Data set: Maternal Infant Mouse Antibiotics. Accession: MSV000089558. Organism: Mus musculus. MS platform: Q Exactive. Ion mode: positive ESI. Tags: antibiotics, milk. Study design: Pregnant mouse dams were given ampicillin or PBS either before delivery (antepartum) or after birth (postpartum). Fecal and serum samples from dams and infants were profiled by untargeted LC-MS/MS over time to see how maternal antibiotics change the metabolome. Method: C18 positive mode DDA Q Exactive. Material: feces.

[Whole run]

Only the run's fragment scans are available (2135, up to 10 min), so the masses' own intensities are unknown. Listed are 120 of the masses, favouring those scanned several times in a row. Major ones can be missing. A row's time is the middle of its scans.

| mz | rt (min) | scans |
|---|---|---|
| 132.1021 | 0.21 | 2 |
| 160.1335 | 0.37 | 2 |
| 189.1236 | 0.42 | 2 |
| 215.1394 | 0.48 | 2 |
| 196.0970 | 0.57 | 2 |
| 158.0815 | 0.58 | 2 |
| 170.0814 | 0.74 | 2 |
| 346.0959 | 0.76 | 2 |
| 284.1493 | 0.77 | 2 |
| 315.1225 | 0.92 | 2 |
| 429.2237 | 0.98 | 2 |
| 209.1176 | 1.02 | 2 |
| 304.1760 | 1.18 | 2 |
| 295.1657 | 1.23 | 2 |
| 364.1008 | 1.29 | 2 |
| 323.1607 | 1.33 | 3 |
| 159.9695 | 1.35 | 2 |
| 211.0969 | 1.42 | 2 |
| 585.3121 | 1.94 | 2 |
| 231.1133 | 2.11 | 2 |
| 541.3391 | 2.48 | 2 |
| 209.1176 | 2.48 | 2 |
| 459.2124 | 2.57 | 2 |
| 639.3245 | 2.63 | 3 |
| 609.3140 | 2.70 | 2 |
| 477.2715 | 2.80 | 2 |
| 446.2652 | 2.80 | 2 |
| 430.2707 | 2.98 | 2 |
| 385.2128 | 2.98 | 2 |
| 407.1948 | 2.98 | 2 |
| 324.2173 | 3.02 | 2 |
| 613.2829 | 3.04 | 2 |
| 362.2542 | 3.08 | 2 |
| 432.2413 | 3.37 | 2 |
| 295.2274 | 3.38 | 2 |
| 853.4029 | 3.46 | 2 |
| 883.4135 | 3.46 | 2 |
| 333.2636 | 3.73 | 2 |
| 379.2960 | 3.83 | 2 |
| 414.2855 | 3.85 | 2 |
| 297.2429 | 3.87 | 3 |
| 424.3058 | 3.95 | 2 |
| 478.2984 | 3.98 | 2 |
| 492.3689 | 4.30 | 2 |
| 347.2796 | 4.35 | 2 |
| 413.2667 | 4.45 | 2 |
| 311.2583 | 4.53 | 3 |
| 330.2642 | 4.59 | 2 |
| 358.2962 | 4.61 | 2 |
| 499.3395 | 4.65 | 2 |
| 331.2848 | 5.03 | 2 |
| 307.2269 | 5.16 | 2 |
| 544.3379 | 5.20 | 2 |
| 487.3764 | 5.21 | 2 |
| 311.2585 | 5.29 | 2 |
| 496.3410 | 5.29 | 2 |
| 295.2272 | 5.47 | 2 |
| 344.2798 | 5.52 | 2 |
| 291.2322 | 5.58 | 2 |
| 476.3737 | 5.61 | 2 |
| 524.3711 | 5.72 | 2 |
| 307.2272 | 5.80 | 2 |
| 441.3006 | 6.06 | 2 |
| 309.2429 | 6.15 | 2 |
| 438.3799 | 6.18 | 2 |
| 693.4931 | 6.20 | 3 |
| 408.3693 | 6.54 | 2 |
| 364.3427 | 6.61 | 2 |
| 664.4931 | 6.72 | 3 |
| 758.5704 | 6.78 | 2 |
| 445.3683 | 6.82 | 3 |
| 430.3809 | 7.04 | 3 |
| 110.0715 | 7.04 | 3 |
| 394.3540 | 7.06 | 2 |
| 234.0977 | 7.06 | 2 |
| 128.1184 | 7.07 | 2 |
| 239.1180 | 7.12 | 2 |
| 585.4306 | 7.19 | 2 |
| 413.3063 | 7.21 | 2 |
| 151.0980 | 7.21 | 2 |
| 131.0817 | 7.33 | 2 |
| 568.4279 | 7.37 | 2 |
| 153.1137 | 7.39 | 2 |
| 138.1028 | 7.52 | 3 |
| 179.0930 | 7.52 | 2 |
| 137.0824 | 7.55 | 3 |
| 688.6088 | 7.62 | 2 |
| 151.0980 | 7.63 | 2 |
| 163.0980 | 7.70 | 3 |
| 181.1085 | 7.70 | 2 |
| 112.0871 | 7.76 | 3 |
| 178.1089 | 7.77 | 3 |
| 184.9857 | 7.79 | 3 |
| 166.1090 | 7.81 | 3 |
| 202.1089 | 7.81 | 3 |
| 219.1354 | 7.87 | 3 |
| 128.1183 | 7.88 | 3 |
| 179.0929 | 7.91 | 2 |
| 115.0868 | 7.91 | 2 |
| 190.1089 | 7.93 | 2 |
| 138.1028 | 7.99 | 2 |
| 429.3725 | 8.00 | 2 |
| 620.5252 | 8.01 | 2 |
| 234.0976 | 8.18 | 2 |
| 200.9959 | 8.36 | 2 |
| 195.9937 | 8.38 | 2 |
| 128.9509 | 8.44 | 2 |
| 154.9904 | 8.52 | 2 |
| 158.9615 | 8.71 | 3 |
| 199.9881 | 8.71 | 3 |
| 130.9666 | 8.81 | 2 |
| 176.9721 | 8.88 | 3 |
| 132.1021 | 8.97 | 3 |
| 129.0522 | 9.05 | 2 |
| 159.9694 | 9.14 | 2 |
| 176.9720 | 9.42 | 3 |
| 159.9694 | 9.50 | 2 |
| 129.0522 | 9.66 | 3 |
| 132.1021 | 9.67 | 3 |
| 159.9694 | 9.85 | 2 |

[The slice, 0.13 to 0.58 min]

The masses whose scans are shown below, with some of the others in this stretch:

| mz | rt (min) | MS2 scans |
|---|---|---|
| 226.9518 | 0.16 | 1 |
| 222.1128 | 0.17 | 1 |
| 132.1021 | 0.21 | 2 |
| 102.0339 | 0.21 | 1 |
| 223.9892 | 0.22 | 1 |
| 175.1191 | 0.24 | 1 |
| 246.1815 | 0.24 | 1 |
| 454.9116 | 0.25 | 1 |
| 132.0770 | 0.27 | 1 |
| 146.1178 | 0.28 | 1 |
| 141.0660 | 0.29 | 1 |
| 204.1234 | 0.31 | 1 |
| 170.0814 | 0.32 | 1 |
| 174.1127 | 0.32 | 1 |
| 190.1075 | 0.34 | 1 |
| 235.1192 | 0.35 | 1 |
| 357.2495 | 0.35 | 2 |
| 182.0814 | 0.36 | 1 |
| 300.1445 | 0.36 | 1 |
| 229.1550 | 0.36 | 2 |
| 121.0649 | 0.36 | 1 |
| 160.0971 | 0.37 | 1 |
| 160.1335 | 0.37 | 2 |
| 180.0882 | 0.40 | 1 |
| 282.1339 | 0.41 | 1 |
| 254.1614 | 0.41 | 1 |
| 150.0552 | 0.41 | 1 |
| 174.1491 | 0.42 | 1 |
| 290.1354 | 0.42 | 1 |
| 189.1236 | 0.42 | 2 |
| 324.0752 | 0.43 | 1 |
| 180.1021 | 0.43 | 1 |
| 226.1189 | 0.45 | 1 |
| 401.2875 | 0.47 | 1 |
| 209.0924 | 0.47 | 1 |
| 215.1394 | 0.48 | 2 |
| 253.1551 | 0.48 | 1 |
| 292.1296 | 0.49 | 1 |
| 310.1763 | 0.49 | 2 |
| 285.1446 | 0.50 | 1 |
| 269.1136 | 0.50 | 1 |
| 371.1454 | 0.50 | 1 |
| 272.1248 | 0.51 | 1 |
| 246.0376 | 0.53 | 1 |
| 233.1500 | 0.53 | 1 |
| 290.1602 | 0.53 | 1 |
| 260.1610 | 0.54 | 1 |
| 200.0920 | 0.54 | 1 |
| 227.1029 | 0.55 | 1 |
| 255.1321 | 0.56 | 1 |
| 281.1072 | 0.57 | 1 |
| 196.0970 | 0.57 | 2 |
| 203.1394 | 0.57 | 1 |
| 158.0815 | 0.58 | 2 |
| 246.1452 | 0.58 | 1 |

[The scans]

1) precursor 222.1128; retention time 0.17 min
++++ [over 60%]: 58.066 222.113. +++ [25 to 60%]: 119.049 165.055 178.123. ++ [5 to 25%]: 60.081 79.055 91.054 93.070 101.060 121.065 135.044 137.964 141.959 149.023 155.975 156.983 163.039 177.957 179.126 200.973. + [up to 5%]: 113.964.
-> Ion formula C12H16NO3+; adduct and structure open. (p = 1.00).
Annotated peaks: 222.113 C12H16NO3+ (precursor); 178.123 C11H16NO+ (loss of CO2); 165.055 C9H9O3+ (loss of C3H7N); 163.039 C9H7O3+ (loss of C3H9N); 149.023 C8H5O3+ (loss of C4H11N); 135.044 C8H7O2+ (loss of C4H9NO); 121.065 C8H9O+; 119.049 C8H7O+; 101.060 C5H9O2+; 93.070 C7H9+; 91.054 C7H7+; 79.055 C6H7+; 60.081 C3H10N+; 58.066 C3H8N+

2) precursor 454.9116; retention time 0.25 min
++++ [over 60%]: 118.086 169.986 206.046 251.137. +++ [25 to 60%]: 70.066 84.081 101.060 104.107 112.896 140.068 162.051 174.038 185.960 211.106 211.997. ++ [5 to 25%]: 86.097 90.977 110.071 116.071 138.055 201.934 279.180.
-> Fragments with one fitting formula: 138.055 C7H8NO2+, 118.086 C5H12NO2+, 116.071 C5H10NO2+, 110.071 C5H8N3+, 104.107 C5H14NO+, 101.060 C5H9O2+, 86.097 C5H12N+, 84.081 C5H10N+, 70.066 C4H8N+. Commonly read as 110.071 (histidine immonium), 104.107 (choline), 86.097 (leucine or isoleucine immonium), though other structures fit. Formula: undetermined. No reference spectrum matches.

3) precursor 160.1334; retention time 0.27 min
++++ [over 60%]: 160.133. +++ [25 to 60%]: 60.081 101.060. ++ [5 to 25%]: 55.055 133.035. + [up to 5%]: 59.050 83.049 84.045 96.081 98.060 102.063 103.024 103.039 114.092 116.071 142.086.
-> Ion formula C8H18NO2+; adduct and structure open. (p = 1.00).
Annotated peaks: 160.133 C8H18NO2+ (precursor); 116.071 C5H10NO2+ (loss of C3H8); 114.092 C6H12NO+ (loss of C2H6O); 101.060 C5H9O2+ (loss of C3H9N); 96.081 C6H10N+; 84.045 C4H6NO+; 83.049 C5H7O+; 60.081 C3H10N+; 55.055 C4H7+

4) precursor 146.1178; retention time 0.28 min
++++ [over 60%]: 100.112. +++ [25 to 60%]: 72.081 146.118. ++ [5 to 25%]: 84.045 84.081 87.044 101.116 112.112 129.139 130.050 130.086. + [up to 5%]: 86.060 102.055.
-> Ion formula C7H16NO2+; adduct and structure open. (p = 1.00). Likely class: Carboxylic acids and derivatives.
Annotated peaks: 146.118 C7H16NO2+ (precursor); 130.086 C6H12NO2+ (loss of CH4); 100.112 C6H14N+ (loss of CH2O2); 87.044 C4H7O2+ (loss of C3H9N); 84.081 C5H10N+ (loss of C2H6O2); 84.045 C4H6NO+; 72.081 C4H10N+ (loss of C3H6O2)

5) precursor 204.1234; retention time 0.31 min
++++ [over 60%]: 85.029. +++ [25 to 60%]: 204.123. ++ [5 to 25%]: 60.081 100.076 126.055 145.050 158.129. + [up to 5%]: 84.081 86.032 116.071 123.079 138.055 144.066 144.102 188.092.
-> Ion formula C9H18NO4+; adduct and structure open. (p = 1.00).
Annotated peaks: 204.123 C9H18NO4+ (precursor); 145.050 C6H9O4+ (loss of C3H9N); 144.066 C6H10NO3+ (loss of C3H8O); 138.055 C7H8NO2+; 126.055 C6H8NO2+; 116.071 C5H10NO2+ (loss of C4H8O2); 100.076 C5H10NO+; 85.029 C4H5O2+; 84.081 C5H10N+; 60.081 C3H10N+

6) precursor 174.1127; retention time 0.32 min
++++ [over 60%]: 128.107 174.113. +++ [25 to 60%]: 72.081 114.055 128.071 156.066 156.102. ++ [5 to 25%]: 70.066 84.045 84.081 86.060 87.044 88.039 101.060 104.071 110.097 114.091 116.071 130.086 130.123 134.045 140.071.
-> C8H16NO3+; most likely C8H15NO3 as [M+H]+. No structure assigned. (p = 0.92).
Annotated peaks: 174.113 C8H16NO3+ (precursor); 156.102 C8H14NO2+ (loss of H2O); 140.071 C7H10NO2+; 130.123 C7H16NO+ (loss of CO2); 130.086 C6H12NO2+ (loss of C2H4O); 128.107 C7H14NO+ (loss of CH2O2); 128.071 C6H10NO2+ (loss of C2H6O); 116.071 C5H10NO2+ (loss of C3H6O); 114.091 C6H12NO+ (loss of C2H4O2); 114.055 C5H8NO2+ (loss of C3H8O); 110.097 C7H12N+ (loss of CH2O2 + H2O); 104.071 C4H10NO2+ (loss of C4H6O); 101.060 C5H9O2+ (loss of C3H7NO); 88.039 C3H6NO2+ (loss of C5H10O); 87.044 C4H7O2+ (loss of C4H9NO); 86.060 C4H8NO+ (loss of C4H8O2); 84.081 C5H10N+ (loss of C3H6O3); 84.045 C4H6NO+ (loss of C4H10O2); 72.081 C4H10N+; 70.066 C4H8N+

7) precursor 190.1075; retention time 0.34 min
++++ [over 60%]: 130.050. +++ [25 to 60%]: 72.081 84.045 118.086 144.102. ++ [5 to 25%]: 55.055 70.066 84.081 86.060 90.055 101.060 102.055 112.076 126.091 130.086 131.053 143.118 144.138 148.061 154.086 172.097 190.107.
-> Ion formula C8H16NO4+; adduct and structure open. (p = 1.00). Likely class: Carboxylic acids and derivatives.
Annotated peaks: 190.107 C8H16NO4+ (precursor); 172.097 C8H14NO3+ (loss of H2O); 154.086 C8H12NO2+ (loss of 2 H2O); 148.061 C5H10NO4+ (loss of C3H6); 144.102 C7H14NO2+ (loss of CH2O2); 130.086 C6H12NO2+ (loss of C2H4O2); 130.050 C5H8NO3+ (loss of C3H8O); 126.091 C7H12NO+ (loss of CH2O2 + H2O); 118.086 C5H12NO2+ (loss of C3H4O2); 112.076 C6H10NO+ (loss of C2H6O3); 102.055 C4H8NO2+ (loss of C4H8O2); 101.060 C5H9O2+ (loss of C3H7NO2); 90.055 C3H8NO2+; 86.060 C4H8NO+; 84.081 C5H10N+; 84.045 C4H6NO+; 72.081 C4H10N+; 70.066 C4H8N+; 55.055 C4H7+

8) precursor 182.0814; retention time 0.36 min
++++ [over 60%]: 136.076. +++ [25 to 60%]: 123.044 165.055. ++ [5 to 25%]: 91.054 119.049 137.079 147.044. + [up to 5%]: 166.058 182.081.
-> Tyrosine, C9H11NO3, [M+H]+, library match (level 2). SMILES NC(Cc1ccc(O)cc1)C(=O)O. Compound class: Carboxylic acids and derivatives.
Annotated peaks: 182.081 C9H12NO3+ (precursor); 165.055 C9H9O3+ (loss of NH3); 147.044 C9H7O2+ (loss of H2O + NH3); 136.076 C8H10NO+ (loss of CH2O2); 123.044 C7H7O2+ (loss of C2H5NO); 119.049 C8H7O+ (loss of CH5NO2); 91.054 C7H7+ (loss of C2H5NO3)

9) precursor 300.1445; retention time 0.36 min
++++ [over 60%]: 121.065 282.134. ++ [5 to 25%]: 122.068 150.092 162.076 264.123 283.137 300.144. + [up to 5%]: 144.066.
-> C14H22NO6+; most likely C14H21NO6 as [M+H]+. No structure assigned. (p = 0.99).
Possible structures for C14H21NO6 [M+H]+ (probability): OCC1OC(O)(CNCCc2ccc(O)cc2)C(O)C1O (in silico) 0.07; O=C(CNCCc1ccc(O)cc1)C(O)C(O)C(O)CO (in silico) 0.07; something else 0.86
Annotated peaks: 300.144 C14H22NO6+ (precursor); 282.134 C14H20NO5+ (loss of H2O); 264.123 C14H18NO4+ (loss of 2 H2O); 162.076 C6H12NO4+; 150.092 C9H12NO+; 144.066 C6H10NO3+; 121.065 C8H9O+

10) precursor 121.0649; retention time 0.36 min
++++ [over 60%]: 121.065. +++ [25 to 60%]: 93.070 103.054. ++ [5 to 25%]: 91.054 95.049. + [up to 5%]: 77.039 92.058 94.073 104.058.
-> Ion formula C8H9O+; adduct and structure open. (p = 1.00).
Annotated peaks: 121.065 C8H9O+ (precursor); 103.054 C8H7+ (loss of H2O); 95.049 C6H7O+ (loss of C2H2); 93.070 C7H9+ (loss of CO); 91.054 C7H7+ (loss of CH2O); 77.039 C6H5+ (loss of C2H4O)

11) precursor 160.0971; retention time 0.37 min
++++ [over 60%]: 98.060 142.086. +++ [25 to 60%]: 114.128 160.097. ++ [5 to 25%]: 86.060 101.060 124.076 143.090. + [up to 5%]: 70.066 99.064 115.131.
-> C7H14NO3+; most likely C7H13NO3 as [M+H]+. No structure assigned. (p = 0.99). Likely class: Pyrrolidines.
Possible structures for C7H13NO3 [M+H]+ (probability): 1-(2,3-dihydroxypropyl)pyrrolidin-2-one, O=C1CCCN1CC(O)CO (in silico) 0.19; something else 0.81
Annotated peaks: 160.097 C7H14NO3+ (precursor); 142.086 C7H12NO2+ (loss of H2O); 124.076 C7H10NO+ (loss of 2 H2O); 101.060 C5H9O2+ (loss of C2H5NO); 98.060 C5H8NO+ (loss of C2H6O2); 86.060 C4H8NO+ (loss of C3H6O2); 70.066 C4H8N+ (loss of C3H6O3)

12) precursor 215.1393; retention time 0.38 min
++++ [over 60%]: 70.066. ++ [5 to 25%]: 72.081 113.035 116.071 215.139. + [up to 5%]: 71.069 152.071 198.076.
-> C10H19N2O3+; most likely C10H18N2O3 as [M+H]+. No structure assigned. (p = 0.95). Likely class: Carboxylic acids and derivatives.
Annotated peaks: 215.139 C10H19N2O3+ (precursor); 152.071 C8H10NO2+; 116.071 C5H10NO2+ (loss of C5H9NO); 113.035 C4H5N2O2+; 72.081 C4H10N+; 70.066 C4H8N+

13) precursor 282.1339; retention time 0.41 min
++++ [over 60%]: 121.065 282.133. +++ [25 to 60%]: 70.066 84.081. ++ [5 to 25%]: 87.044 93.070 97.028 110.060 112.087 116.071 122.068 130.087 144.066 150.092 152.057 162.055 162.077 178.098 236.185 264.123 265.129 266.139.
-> Ion formula C14H20NO5+; adduct and structure open. (p = 0.90).
Annotated peaks: 282.133 C14H20NO5+ (precursor); 264.123 C14H18NO4+ (loss of H2O); 162.077 C6H12NO4+; 162.055 C9H8NO2+; 150.092 C9H12NO+; 144.066 C6H10NO3+; 130.087 C6H12NO2+; 121.065 C8H9O+; 116.071 C5H10NO2+; 110.060 C6H8NO+; 97.028 C5H5O2+; 93.070 C7H9+; 87.044 C4H7O2+; 84.081 C5H10N+; 70.066 C4H8N+

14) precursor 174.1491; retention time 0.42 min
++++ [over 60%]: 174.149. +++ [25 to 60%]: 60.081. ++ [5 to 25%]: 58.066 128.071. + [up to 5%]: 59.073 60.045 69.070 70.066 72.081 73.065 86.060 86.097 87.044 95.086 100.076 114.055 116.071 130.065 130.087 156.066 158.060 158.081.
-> Ion formula C9H20NO2+; adduct and structure open. (p = 1.00).
Annotated peaks: 174.149 C9H20NO2+ (precursor); 130.087 C6H12NO2+ (loss of C3H8); 116.071 C5H10NO2+ (loss of C4H10); 100.076 C5H10NO+ (loss of C4H10O); 95.086 C7H11+; 87.044 C4H7O2+ (loss of C5H13N); 86.097 C5H12N+ (loss of C4H8O2); 86.060 C4H8NO+ (loss of C5H12O); 73.065 C4H9O+; 72.081 C4H10N+; 70.066 C4H8N+; 69.070 C5H9+; 60.081 C3H10N+; 60.045 C2H6NO+; 58.066 C3H8N+

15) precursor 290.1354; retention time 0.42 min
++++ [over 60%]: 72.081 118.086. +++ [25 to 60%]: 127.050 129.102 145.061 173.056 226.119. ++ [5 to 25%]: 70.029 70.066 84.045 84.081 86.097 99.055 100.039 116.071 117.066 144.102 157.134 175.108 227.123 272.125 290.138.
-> C11H20N3O6+; most likely C11H19N3O6 as [M+H]+. No structure assigned. (p = 0.99).
Possible structures for C11H19N3O6 [M+H]+ (probability): Asp-Gly-Val, CC(C)C(NC(=O)CNC(=O)C(N)CC(=O)O)C(=O)O 0.14; CC(C)C(NC(=O)CNC(=O)CC(N)C(=O)O)C(=O)O (in silico) 0.04; something else 0.82
Annotated peaks: 290.138 C11H20N3O6+ (precursor); 272.125 C11H18N3O5+ (loss of H2O); 226.119 C10H16N3O3+ (loss of CH2O2 + H2O); 175.108 C7H15N2O3+; 173.056 C6H9N2O4+; 157.134 C8H17N2O+; 145.061 C5H9N2O3+; 144.102 C7H14NO2+; 129.102 C6H13N2O+; 127.050 C5H7N2O2+; 118.086 C5H12NO2+; 117.066 C4H9N2O2+; 116.071 C5H10NO2+; 100.039 C4H6NO2+; 99.055 C4H7N2O+; 86.097 C5H12N+; 84.081 C5H10N+; 84.045 C4H6NO+; 72.081 C4H10N+; 70.066 C4H8N+; 70.029 C3H4NO+

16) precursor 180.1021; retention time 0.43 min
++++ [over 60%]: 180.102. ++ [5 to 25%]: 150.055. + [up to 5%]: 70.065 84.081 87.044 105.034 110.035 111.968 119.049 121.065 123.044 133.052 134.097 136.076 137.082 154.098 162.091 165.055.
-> Ion formula C10H14NO2+; adduct and structure open. (p = 1.00).
Annotated peaks: 180.102 C10H14NO2+ (precursor); 162.091 C10H12NO+ (loss of H2O); 150.055 C8H8NO2+ (loss of C2H6); 136.076 C8H10NO+ (loss of C2H4O); 134.097 C9H12N+ (loss of CH2O2); 123.044 C7H7O2+ (loss of C3H7N); 121.065 C8H9O+ (loss of C2H5NO); 119.049 C8H7O+ (loss of C2H7NO); 105.034 C7H5O+ (loss of C3H9NO); 87.044 C4H7O2+ (loss of C6H7N); 84.081 C5H10N+ (loss of C5H4O2); 70.065 C4H8N+

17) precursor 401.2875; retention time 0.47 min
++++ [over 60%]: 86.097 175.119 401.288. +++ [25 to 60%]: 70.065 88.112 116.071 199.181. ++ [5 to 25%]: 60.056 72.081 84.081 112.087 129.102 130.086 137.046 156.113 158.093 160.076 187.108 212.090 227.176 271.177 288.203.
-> Tentative: leucylisoleucylarginine (C18H36N6O4, [M+H]+), CCC(C)C(NC(=O)C(N)CC(C)C)C(=O)NC(CCCN=C(N)N)C(=O)O, or a close isomer. Could also be leucylleucylarginine (CC(C)CC(N)C(=O)NC(CC(C)C)C(=O)NC(CCCN=C(N)N)C(=O)O). Belongs to Polypeptides.
Annotated peaks: 401.288 C18H37N6O4+ (precursor); 288.203 C12H26N5O3+; 271.177 C12H23N4O3+; 227.176 C12H23N2O2+; 199.181 C11H23N2O+; 187.108 C8H15N2O3+; 175.119 C6H15N4O2+; 158.093 C6H12N3O2+; 156.113 C7H14N3O+; 137.046 C5H5N4O+; 130.086 C6H12NO2+; 129.102 C6H13N2O+; 116.071 C5H10NO2+; 112.087 C5H10N3+; 86.097 C5H12N+; 84.081 C5H10N+; 72.081 C4H10N+; 70.065 C4H8N+

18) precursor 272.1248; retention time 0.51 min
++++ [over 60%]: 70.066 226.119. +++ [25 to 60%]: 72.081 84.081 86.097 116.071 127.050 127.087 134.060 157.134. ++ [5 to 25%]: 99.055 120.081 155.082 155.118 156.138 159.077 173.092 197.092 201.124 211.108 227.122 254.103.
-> Ion formula C11H18N3O5+; adduct and structure open. A better scan would help confirm this. (p = 0.94).
Annotated peaks: 226.119 C10H16N3O3+ (loss of CH2O2); 211.108 C10H15N2O3+ (loss of CH3NO2); 201.124 C9H17N2O3+ (loss of C2HNO2); 197.092 C9H13N2O3+ (loss of C2H5NO2); 173.092 C7H13N2O3+ (loss of C4H5NO2); 159.077 C6H11N2O3+; 157.134 C8H17N2O+; 156.138 C9H18NO+; 155.118 C8H15N2O+; 155.082 C7H11N2O2+; 134.060 C8H8NO+; 127.087 C6H11N2O+; 127.050 C5H7N2O2+; 120.081 C8H10N+; 116.071 C5H10NO2+; 99.055 C4H7N2O+; 86.097 C5H12N+; 84.081 C5H10N+; 72.081 C4H10N+; 70.066 C4H8N+

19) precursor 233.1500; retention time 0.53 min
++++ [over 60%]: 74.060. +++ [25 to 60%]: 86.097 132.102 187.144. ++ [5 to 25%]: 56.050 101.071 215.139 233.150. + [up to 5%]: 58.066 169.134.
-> Ion formula C10H21N2O4+; adduct and structure open. (p = 1.00). Likely class: Carboxylic acids and derivatives.
Annotated peaks: 233.150 C10H21N2O4+ (precursor); 215.139 C10H19N2O3+ (loss of H2O); 187.144 C9H19N2O2+ (loss of CH2O2); 132.102 C6H14NO2+; 101.071 C4H9N2O+; 86.097 C5H12N+; 74.060 C3H8NO+; 56.050 C3H6N+

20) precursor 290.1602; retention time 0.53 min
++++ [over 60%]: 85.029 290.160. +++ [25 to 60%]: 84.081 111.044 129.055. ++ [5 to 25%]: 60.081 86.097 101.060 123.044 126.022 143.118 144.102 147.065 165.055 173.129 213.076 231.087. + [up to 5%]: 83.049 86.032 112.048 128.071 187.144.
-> Lipid: CAR 6:1;O2 (C13H23NO6, [M+H]+).
Annotated peaks: 290.160 C13H24NO6+ (precursor); 231.087 C10H15O6+ (loss of C3H9N); 213.076 C10H13O5+; 147.065 C6H11O4+; 144.102 C7H14NO2+; 129.055 C6H9O3+; 128.071 C6H10NO2+; 123.044 C7H7O2+; 111.044 C6H7O2+; 101.060 C5H9O2+; 86.097 C5H12N+; 85.029 C4H5O2+; 84.081 C5H10N+; 83.049 C5H7O+; 60.081 C3H10N+

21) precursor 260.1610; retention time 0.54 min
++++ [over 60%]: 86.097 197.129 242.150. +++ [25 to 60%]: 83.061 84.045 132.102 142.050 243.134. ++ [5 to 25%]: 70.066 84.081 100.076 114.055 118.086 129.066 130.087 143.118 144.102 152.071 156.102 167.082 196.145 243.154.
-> C11H22N3O4+; most likely C11H21N3O4 as [M+H]+. No structure assigned. (p = 0.94). Likely class: Carboxylic acids and derivatives.
Possible structures for C11H21N3O4 [M+H]+ (probability): Gln-Ile, CCC(C)C(NC(=O)C(N)CCC(N)=O)C(=O)O 0.10; Gln-Leu, CC(C)CC(NC(=O)C(N)CCC(N)=O)C(=O)O 0.06; something else 0.84
Annotated peaks: 243.134 C11H19N2O4+ (loss of NH3); 242.150 C11H20N3O3+ (loss of H2O); 197.129 C10H17N2O2+ (loss of CH5NO2); 196.145 C10H18N3O+ (loss of CH2O2 + H2O); 167.082 C8H11N2O2+; 156.102 C8H14NO2+; 152.071 C8H10NO2+; 144.102 C7H14NO2+; 143.118 C7H15N2O+; 142.050 C6H8NO3+; 132.102 C6H14NO2+; 130.087 C6H12NO2+; 129.066 C5H9N2O2+; 118.086 C5H12NO2+; 114.055 C5H8NO2+; 100.076 C5H10NO+; 86.097 C5H12N+; 84.081 C5H10N+; 84.045 C4H6NO+; 83.061 C4H7N2+; 70.066 C4H8N+

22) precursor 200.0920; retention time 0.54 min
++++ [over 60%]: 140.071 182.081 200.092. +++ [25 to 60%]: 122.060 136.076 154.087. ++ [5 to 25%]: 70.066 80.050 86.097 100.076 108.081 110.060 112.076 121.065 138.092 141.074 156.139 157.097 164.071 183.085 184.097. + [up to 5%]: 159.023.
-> Ion formula C9H14NO4+; adduct and structure open. (p = 1.00).
Annotated peaks: 200.092 C9H14NO4+ (precursor); 182.081 C9H12NO3+ (loss of H2O); 164.071 C9H10NO2+ (loss of 2 H2O); 154.087 C8H12NO2+ (loss of CH2O2); 140.071 C7H10NO2+ (loss of C2H4O2); 138.092 C8H12NO+ (loss of CH2O3); 136.076 C8H10NO+ (loss of CH2O2 + H2O); 122.060 C7H8NO+ (loss of C2H6O3); 121.065 C8H9O+ (loss of CH5NO3); 112.076 C6H10NO+ (loss of C3H4O3); 110.060 C6H8NO+ (loss of C3H6O3); 108.081 C7H10N+ (loss of C2H4O4); 100.076 C5H10NO+; 86.097 C5H12N+; 80.050 C5H6N+; 70.066 C4H8N+

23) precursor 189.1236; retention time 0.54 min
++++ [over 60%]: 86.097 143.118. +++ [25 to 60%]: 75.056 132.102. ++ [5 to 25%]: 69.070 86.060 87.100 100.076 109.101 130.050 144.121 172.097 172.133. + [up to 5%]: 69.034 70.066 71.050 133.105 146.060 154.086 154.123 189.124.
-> C8H17N2O3+; most likely C8H16N2O3 as [M+H]+. No structure assigned. (p = 0.92). Likely class: Carboxylic acids and derivatives.
Possible structures for C8H16N2O3 [M+H]+ (probability): Gly-Ile, CCC(C)C(NC(=O)CN)C(=O)O 0.15; Gly-Leu, CC(C)CC(NC(=O)CN)C(=O)O 0.12; something else 0.73
Annotated peaks: 189.124 C8H17N2O3+ (precursor); 172.097 C8H14NO3+ (loss of NH3); 154.086 C8H12NO2+ (loss of H2O + NH3); 143.118 C7H15N2O+ (loss of CH2O2); 132.102 C6H14NO2+ (loss of C2H3NO); 130.050 C5H8NO3+ (loss of C3H9N); 100.076 C5H10NO+ (loss of C3H7NO2); 86.097 C5H12N+; 86.060 C4H8NO+; 75.056 C2H7N2O+; 71.050 C4H7O+; 70.066 C4H8N+; 69.070 C5H9+

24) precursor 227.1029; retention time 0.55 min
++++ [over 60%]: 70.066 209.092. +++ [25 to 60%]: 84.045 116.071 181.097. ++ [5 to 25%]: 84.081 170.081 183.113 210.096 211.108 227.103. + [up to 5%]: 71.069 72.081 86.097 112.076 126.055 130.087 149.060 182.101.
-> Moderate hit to PyroGlu-Pro, O=C1CCC(C(=O)N2CCCC2C(=O)O)N1; C10H14N2O4 as [M+H]+. The formula is firmer than the structure.
Annotated peaks: 227.103 C10H15N2O4+ (precursor); 209.092 C10H13N2O3+ (loss of H2O); 181.097 C9H13N2O2+ (loss of CH2O2); 116.071 C5H10NO2+; 86.097 C5H12N+; 84.081 C5H10N+; 84.045 C4H6NO+; 72.081 C4H10N+; 70.066 C4H8N+

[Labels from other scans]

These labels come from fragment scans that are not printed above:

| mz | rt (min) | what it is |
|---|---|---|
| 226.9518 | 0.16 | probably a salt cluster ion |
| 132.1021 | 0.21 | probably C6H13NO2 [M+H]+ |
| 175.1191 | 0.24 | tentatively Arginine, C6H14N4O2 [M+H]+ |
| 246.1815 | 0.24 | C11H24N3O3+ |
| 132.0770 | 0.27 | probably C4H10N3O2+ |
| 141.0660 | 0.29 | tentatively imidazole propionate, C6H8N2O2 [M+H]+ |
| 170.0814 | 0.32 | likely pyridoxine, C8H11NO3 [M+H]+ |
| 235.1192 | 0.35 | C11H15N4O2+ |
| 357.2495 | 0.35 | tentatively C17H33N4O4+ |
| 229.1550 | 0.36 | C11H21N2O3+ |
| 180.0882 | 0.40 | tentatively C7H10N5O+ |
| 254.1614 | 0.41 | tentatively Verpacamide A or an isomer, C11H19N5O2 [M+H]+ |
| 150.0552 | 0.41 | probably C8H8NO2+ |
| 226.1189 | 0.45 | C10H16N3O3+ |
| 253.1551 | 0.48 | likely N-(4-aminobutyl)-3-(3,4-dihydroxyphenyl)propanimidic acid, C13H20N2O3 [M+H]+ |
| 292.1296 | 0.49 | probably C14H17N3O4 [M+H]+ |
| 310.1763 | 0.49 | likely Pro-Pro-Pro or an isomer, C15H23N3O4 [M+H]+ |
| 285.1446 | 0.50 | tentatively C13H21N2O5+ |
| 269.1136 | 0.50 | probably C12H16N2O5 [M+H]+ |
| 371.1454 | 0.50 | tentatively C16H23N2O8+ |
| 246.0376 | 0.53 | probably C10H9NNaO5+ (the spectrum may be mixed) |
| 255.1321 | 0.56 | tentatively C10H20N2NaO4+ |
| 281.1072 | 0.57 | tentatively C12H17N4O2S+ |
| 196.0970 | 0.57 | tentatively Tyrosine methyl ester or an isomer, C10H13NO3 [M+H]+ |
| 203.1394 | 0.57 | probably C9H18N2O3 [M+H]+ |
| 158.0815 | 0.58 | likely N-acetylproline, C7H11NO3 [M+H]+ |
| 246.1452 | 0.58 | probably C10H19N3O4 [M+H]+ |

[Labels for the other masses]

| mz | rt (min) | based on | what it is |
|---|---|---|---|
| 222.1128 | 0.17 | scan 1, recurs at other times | C12H16NO3+ (perhaps background, or a peak's tail) |
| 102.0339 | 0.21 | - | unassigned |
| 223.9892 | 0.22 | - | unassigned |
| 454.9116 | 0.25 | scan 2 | unassigned |
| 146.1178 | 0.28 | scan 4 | C7H16NO2+ |
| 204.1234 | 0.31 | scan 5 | C9H18NO4+ |
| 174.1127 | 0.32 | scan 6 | probably C8H15NO3 [M+H]+ |
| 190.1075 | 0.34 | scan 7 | C8H16NO4+ |
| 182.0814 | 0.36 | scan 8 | putatively Tyrosine, C9H11NO3 [M+H]+ |
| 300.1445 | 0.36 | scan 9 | probably C14H21NO6 [M+H]+ |
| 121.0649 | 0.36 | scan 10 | C8H9O+ |
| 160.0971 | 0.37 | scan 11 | probably C7H13NO3 [M+H]+ |
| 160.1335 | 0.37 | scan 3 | C8H18NO2+ |
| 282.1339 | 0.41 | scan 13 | C14H20NO5+ |
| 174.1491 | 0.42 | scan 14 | C9H20NO2+ |
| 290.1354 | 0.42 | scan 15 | probably C11H19N3O6 [M+H]+ |
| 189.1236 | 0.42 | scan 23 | probably C8H16N2O3 [M+H]+ |
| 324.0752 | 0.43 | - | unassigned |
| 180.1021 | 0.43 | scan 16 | C10H14NO2+ |
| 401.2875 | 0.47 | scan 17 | tentatively leucylisoleucylarginine or an isomer, C18H36N6O4 [M+H]+ |
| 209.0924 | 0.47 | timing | probably [M+H-H2O]+ of the molecule that gives 227.1029 (tentatively PyroGlu-Pro or an isomer) |
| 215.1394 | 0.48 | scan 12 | probably C10H18N2O3 [M+H]+ |
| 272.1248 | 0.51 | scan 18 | probably C11H18N3O5+ |
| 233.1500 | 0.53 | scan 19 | C10H21N2O4+ |
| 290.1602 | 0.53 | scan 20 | CAR 6:1;O2, C13H23NO6 [M+H]+ |
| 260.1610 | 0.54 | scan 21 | probably C11H21N3O4 [M+H]+ |
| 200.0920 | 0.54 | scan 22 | C9H14NO4+ |
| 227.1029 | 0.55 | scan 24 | tentatively PyroGlu-Pro or an isomer, C10H14N2O4 [M+H]+ |

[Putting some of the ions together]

- At 0.55 min, 2 masses probably come from one molecule, tentatively PyroGlu-Pro or an isomer (C10H14N2O4): 227.1029 [M+H]+ and 209.0924 [M+H-H2O]+.